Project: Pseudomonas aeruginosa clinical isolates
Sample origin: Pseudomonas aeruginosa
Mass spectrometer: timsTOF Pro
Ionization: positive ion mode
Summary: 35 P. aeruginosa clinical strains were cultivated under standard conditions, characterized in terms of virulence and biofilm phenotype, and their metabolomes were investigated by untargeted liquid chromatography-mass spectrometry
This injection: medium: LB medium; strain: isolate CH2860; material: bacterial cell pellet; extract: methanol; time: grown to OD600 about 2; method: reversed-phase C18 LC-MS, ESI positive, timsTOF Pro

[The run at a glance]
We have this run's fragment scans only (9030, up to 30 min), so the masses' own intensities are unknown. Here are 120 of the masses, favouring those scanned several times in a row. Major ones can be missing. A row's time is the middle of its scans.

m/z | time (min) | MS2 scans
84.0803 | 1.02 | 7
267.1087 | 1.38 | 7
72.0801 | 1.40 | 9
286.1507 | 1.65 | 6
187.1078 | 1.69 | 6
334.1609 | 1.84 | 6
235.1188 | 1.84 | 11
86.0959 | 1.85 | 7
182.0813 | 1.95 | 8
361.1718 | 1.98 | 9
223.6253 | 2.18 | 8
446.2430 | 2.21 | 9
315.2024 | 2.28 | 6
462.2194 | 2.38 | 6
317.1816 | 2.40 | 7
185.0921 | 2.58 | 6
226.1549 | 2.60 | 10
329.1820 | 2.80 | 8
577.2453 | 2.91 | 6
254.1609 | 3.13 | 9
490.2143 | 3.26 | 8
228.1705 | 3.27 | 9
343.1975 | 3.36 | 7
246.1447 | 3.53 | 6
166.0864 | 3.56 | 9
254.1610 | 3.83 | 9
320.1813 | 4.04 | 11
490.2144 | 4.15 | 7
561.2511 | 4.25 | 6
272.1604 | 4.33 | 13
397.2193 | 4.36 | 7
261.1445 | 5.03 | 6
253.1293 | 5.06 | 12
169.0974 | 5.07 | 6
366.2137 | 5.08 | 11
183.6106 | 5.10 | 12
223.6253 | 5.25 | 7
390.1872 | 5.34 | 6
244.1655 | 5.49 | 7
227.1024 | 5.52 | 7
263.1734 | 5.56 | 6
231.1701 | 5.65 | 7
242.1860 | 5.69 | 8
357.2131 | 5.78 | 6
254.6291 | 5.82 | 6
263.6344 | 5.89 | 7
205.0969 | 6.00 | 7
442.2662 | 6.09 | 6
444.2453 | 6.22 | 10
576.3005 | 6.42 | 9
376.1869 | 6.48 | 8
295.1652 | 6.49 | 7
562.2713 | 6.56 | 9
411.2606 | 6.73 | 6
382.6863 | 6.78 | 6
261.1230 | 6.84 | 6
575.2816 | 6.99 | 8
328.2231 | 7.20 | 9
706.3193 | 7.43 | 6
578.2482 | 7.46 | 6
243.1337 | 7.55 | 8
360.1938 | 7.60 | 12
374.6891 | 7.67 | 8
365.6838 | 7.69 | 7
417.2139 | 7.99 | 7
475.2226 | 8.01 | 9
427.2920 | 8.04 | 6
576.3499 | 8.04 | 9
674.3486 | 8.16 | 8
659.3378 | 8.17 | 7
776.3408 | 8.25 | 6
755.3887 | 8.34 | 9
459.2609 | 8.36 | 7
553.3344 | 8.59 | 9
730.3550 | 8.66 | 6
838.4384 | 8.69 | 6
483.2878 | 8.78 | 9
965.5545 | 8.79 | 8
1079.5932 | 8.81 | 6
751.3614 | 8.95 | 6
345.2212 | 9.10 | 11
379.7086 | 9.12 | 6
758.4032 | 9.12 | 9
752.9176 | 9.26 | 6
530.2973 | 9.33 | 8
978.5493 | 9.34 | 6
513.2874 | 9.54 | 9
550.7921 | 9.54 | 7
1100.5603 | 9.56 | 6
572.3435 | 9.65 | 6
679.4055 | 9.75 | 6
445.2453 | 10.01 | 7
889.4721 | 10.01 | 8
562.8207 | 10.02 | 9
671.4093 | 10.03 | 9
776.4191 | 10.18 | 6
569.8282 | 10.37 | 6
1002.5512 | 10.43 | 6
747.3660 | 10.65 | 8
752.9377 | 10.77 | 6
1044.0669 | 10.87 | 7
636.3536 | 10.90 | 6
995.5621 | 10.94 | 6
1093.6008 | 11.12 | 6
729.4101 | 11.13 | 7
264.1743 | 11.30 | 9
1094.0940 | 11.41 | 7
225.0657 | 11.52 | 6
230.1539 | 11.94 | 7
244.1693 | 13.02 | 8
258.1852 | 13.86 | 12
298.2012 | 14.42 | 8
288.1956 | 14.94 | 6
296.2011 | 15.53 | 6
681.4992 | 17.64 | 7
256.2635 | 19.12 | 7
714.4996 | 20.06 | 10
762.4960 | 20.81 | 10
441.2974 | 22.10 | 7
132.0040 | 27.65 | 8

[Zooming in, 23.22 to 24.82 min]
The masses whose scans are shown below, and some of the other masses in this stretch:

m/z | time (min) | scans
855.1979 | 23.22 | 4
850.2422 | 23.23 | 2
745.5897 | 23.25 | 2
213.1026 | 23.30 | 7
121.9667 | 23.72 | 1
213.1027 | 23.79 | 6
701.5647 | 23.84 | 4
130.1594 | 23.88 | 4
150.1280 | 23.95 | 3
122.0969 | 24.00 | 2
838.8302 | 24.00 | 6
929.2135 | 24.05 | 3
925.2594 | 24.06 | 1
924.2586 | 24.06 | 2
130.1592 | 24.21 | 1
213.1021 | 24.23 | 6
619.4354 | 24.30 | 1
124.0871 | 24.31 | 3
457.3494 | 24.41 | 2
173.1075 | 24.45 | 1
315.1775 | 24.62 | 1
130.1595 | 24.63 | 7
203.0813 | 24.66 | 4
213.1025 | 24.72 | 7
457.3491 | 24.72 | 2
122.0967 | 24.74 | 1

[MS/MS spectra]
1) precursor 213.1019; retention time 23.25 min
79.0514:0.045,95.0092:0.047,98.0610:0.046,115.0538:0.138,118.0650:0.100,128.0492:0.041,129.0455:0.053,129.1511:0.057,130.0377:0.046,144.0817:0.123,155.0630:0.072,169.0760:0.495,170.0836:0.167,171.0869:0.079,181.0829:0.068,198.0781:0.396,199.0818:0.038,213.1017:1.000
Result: Assigned ions: 169.0760 C11H9N2+, 144.0817 C10H10N+, 115.0538 C9H7+. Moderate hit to Harmine, COc1ccc2c(c1)[nH]c1c(C)nccc12; C13H12N2O as [M+H]+. The formula is firmer than the structure.

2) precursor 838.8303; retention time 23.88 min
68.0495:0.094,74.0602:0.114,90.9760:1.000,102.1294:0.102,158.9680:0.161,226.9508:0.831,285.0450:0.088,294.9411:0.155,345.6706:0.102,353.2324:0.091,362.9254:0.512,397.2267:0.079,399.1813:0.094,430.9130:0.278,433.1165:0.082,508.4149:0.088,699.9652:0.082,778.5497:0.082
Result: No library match. No formula scored well. By mass alone: 74.0602 C3H8NO+, 68.0495 C4H6N+.

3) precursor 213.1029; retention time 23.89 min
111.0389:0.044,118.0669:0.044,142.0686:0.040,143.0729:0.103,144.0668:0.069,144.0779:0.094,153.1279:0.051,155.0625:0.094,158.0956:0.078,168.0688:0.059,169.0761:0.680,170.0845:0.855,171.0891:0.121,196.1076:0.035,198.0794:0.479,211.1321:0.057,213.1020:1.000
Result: Harmine, C13H12N2O, [M+H]+, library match (level 2). SMILES COc1ccc2c(c1)[nH]c1c(C)nccc12 No standard was run, so an isomer is possible.

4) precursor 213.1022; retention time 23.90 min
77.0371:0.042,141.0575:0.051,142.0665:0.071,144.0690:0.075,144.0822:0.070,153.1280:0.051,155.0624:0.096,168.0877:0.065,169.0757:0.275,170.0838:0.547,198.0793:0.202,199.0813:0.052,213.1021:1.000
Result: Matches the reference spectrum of Harmine. Formula C13H12N2O, ion [M+H]+, structure COc1ccc2c(c1)[nH]c1c(C)nccc12.

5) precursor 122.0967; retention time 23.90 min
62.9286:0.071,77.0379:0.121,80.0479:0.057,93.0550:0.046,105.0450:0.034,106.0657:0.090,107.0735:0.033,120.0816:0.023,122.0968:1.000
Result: Fragments: 106.0657 C7H8N+, 77.0379 C6H5+. Ion C8H12N+, likely [M+H]+ of C8H11N; structure open. (p = 0.95)

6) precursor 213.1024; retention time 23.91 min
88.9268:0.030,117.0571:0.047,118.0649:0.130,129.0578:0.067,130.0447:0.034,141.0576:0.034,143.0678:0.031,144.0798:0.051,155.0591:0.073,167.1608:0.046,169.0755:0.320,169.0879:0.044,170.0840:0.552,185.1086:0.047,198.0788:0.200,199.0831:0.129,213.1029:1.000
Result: Assigned ions: 169.0755 C11H9N2+, 118.0649 C8H8N+. Level 3: C13H12N2O | [M+H]+ | Harmine or isomer | COc1ccc2c(c1)[nH]c1c(C)nccc12

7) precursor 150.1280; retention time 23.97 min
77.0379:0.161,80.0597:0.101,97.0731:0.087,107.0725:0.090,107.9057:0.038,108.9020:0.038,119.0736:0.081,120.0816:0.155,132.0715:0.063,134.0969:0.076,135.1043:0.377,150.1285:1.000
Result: Peaks explained: 134.0969 C9H12N+, 120.0816 C8H10N+, 77.0379 C6H5+. The ion is C10H16N+. (p = 0.90)

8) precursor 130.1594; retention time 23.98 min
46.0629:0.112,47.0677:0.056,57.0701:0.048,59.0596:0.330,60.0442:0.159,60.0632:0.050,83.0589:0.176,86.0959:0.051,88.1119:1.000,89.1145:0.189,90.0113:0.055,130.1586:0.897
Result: Fragment formulas: 88.1119 C5H14N+, 86.0959 C5H12N+, 57.0701 C4H9+. The ion is C8H20N+. (p = 0.99)

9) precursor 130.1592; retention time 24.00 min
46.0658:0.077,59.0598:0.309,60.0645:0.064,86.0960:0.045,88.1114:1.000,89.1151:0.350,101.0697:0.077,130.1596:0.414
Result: Assigned product ions: 88.1114 C5H14N+, 86.0960 C5H12N+, 46.0658 C2H8N+. The ion is C8H20N+. (p = 0.99) Class: Organonitrogen compounds.

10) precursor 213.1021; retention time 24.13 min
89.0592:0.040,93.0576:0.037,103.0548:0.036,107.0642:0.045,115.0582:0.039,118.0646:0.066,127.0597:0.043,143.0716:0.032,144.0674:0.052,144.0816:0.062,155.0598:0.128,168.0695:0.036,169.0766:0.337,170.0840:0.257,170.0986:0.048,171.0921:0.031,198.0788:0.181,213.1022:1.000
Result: Assigned product ions: 169.0766 C11H9N2+, 155.0598 C10H7N2+. [M+H]+ of C13H12N2O. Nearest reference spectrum Harmine, COc1ccc2c(c1)[nH]c1c(C)nccc12; the fit is partial, so an isomer is as likely.

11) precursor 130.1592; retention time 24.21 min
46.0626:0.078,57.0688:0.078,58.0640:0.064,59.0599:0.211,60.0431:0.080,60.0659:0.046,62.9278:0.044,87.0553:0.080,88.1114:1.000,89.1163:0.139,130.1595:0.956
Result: The ion is C8H20N+. (p = 0.99)

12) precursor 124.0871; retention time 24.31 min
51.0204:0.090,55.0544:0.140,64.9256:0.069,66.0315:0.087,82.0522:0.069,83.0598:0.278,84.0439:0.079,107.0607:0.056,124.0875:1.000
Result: Assigned ions: 83.0598 C4H7N2+, 55.0544 C4H7+. The ion is C6H10N3+. (p = 1.00)

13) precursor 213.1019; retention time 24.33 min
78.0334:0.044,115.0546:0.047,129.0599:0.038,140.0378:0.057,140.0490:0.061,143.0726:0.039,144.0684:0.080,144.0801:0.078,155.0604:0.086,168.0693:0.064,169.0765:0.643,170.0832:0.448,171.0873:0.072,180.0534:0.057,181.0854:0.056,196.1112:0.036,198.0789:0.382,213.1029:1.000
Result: Assigned product ions: 169.0765 C11H9N2+, 155.0604 C10H7N2+, 144.0801 C10H10N+. [M+H]+ of C13H12N2O. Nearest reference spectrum Harmine, COc1ccc2c(c1)[nH]c1c(C)nccc12; the fit is partial, so an isomer is as likely.

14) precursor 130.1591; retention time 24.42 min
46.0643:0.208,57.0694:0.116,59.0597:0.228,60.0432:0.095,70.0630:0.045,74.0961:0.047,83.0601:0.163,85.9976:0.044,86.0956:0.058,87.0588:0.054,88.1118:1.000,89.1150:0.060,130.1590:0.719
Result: Assigned ions: 88.1118 C5H14N+, 46.0643 C2H8N+. The ion is C8H20N+. (p = 0.99)

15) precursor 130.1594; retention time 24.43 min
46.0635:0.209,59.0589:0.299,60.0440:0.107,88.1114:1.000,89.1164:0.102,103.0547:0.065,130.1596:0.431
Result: The ion is C8H20N+. (p = 0.99)

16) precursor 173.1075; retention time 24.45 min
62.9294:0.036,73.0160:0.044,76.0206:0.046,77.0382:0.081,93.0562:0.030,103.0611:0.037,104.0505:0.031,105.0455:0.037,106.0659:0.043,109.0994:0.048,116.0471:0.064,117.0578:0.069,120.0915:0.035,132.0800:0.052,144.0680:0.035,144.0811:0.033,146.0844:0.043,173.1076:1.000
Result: Peaks explained: 132.0800 C9H10N+, 106.0659 C7H8N+, 77.0382 C6H5+. The ion is C11H13N2+. (p = 0.94)

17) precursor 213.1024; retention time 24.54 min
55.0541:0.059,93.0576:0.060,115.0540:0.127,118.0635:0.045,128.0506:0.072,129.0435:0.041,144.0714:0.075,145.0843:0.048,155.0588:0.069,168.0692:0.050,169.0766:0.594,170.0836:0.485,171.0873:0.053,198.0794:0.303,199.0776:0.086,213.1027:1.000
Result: Assigned product ions: 169.0766 C11H9N2+, 115.0540 C9H7+. Formula C13H12N2O, ion [M+H]+. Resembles Harmine (COc1ccc2c(c1)[nH]c1c(C)nccc12) but not peak for peak; possibly an isomer.

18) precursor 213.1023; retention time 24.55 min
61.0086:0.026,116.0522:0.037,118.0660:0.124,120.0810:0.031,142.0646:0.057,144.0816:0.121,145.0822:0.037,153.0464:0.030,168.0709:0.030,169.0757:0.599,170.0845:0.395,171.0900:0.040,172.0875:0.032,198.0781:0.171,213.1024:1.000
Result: Assigned product ions: 169.0757 C11H9N2+, 118.0660 C8H8N+. Level 2: Harmine | C13H12N2O | [M+H]+ | COc1ccc2c(c1)[nH]c1c(C)nccc12

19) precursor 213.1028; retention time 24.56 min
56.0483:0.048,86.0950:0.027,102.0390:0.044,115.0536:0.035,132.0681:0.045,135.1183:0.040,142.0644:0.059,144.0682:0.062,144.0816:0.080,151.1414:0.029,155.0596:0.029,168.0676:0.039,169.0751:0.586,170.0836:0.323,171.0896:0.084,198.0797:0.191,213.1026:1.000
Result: Assigned product ions: 144.0816 C10H10N+, 142.0644 C10H8N+. [M+H]+, C13H12N2O, c1cc2c(cc1OC)[nH]c1c(C)nccc12, Harmine [level 2]

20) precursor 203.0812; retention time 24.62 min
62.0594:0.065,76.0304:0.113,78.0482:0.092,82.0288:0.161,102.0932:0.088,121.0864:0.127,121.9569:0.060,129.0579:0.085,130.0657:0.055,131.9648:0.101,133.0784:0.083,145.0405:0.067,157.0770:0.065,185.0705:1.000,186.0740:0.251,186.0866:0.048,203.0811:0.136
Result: Assigned product ions: 185.0705 C11H9N2O+, 157.0770 C10H9N2+, 145.0405 C8H5N2O+, 130.0657 C9H8N+, 82.0288 C4H4NO+. [M+H]+ of C11H10N2O2; probably Vasicinone, O=c1c2ccccc2nc2n1CCC2O or a near isomer. (p = 0.80).
Candidates for C11H10N2O2 [M+H]+, with the chance of each:
Vasicinone, O=c1c2ccccc2nc2n1CCC2O: 0.41
not listed: 0.59

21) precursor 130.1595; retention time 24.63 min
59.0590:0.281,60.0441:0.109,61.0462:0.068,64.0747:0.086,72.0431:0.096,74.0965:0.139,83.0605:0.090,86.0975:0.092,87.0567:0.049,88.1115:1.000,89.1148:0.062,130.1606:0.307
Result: Assigned ions: 88.1115 C5H14N+, 86.0975 C5H12N+, 74.0965 C4H12N+. The ion is C8H20N+. (p = 0.99) Class: Organonitrogen compounds.

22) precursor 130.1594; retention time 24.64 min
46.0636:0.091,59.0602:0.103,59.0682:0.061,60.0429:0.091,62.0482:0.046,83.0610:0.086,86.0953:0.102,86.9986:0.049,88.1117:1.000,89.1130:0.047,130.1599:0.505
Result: The ion is C8H20N+. (p = 0.99)

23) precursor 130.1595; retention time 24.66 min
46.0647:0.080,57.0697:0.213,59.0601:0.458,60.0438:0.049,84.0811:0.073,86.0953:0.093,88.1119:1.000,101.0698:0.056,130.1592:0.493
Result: Fragments: 88.1119 C5H14N+, 57.0697 C4H9+, 46.0647 C2H8N+. The ion is C8H20N+. (p = 0.99)

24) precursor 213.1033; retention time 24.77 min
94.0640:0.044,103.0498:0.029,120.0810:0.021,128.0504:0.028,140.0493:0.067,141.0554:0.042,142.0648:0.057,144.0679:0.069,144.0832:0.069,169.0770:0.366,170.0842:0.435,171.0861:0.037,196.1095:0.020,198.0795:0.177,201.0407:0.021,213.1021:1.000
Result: Peaks explained: 169.0770 C11H9N2+, 142.0648 C10H8N+. Formula C13H12N2O, ion [M+H]+. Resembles Harmine (COc1ccc2c(c1)[nH]c1c(C)nccc12) but not peak for peak; possibly an isomer.

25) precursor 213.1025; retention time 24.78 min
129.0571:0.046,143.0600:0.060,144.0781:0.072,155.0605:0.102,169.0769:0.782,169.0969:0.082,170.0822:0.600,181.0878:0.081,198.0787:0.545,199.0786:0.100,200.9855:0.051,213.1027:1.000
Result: Assigned ions: 169.0769 C11H9N2+, 155.0605 C10H7N2+. C13H12N2O, seen as [M+H]+. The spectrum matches Harmine, COc1ccc2c(c1)[nH]c1c(C)nccc12 (MSI level 2).

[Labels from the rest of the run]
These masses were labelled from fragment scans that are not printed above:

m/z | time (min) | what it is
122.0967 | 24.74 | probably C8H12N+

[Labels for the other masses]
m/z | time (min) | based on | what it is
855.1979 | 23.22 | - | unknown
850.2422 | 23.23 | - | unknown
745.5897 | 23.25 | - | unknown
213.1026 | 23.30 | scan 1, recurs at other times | tentatively Harmine or an isomer, C13H12N2O [M+H]+ (perhaps background, or a peak's tail)
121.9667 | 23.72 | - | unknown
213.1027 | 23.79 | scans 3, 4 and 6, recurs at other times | putatively Harmine, C13H12N2O [M+H]+ (perhaps background, or a peak's tail)
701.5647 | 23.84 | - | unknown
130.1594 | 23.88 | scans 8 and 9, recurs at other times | C8H20N+ (perhaps background, or a peak's tail)
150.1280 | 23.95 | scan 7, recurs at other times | C10H16N+ (perhaps background, or a peak's tail)
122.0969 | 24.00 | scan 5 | probably C8H11N [M+H]+
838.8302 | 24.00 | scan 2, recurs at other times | unknown (perhaps background, or a peak's tail)
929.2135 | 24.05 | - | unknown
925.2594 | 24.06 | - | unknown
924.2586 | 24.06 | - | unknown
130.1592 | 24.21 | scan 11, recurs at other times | C8H20N+ (perhaps background, or a peak's tail)
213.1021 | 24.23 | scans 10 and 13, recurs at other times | tentatively Harmine or an isomer, C13H12N2O [M+H]+ (perhaps background, or a peak's tail)
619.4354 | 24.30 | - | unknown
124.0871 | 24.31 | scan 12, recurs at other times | C6H10N3+ (perhaps background, or a peak's tail)
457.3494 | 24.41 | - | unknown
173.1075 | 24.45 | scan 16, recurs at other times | C11H13N2+ (perhaps background, or a peak's tail)
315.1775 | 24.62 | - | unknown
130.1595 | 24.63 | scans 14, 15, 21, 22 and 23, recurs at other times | C8H20N+ (perhaps background, or a peak's tail)
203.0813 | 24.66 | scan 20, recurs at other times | likely Vasicinone or an isomer, C11H10N2O2 [M+H]+ (perhaps background, or a peak's tail)
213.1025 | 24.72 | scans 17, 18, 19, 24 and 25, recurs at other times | putatively Harmine, C13H12N2O [M+H]+ (perhaps background, or a peak's tail)
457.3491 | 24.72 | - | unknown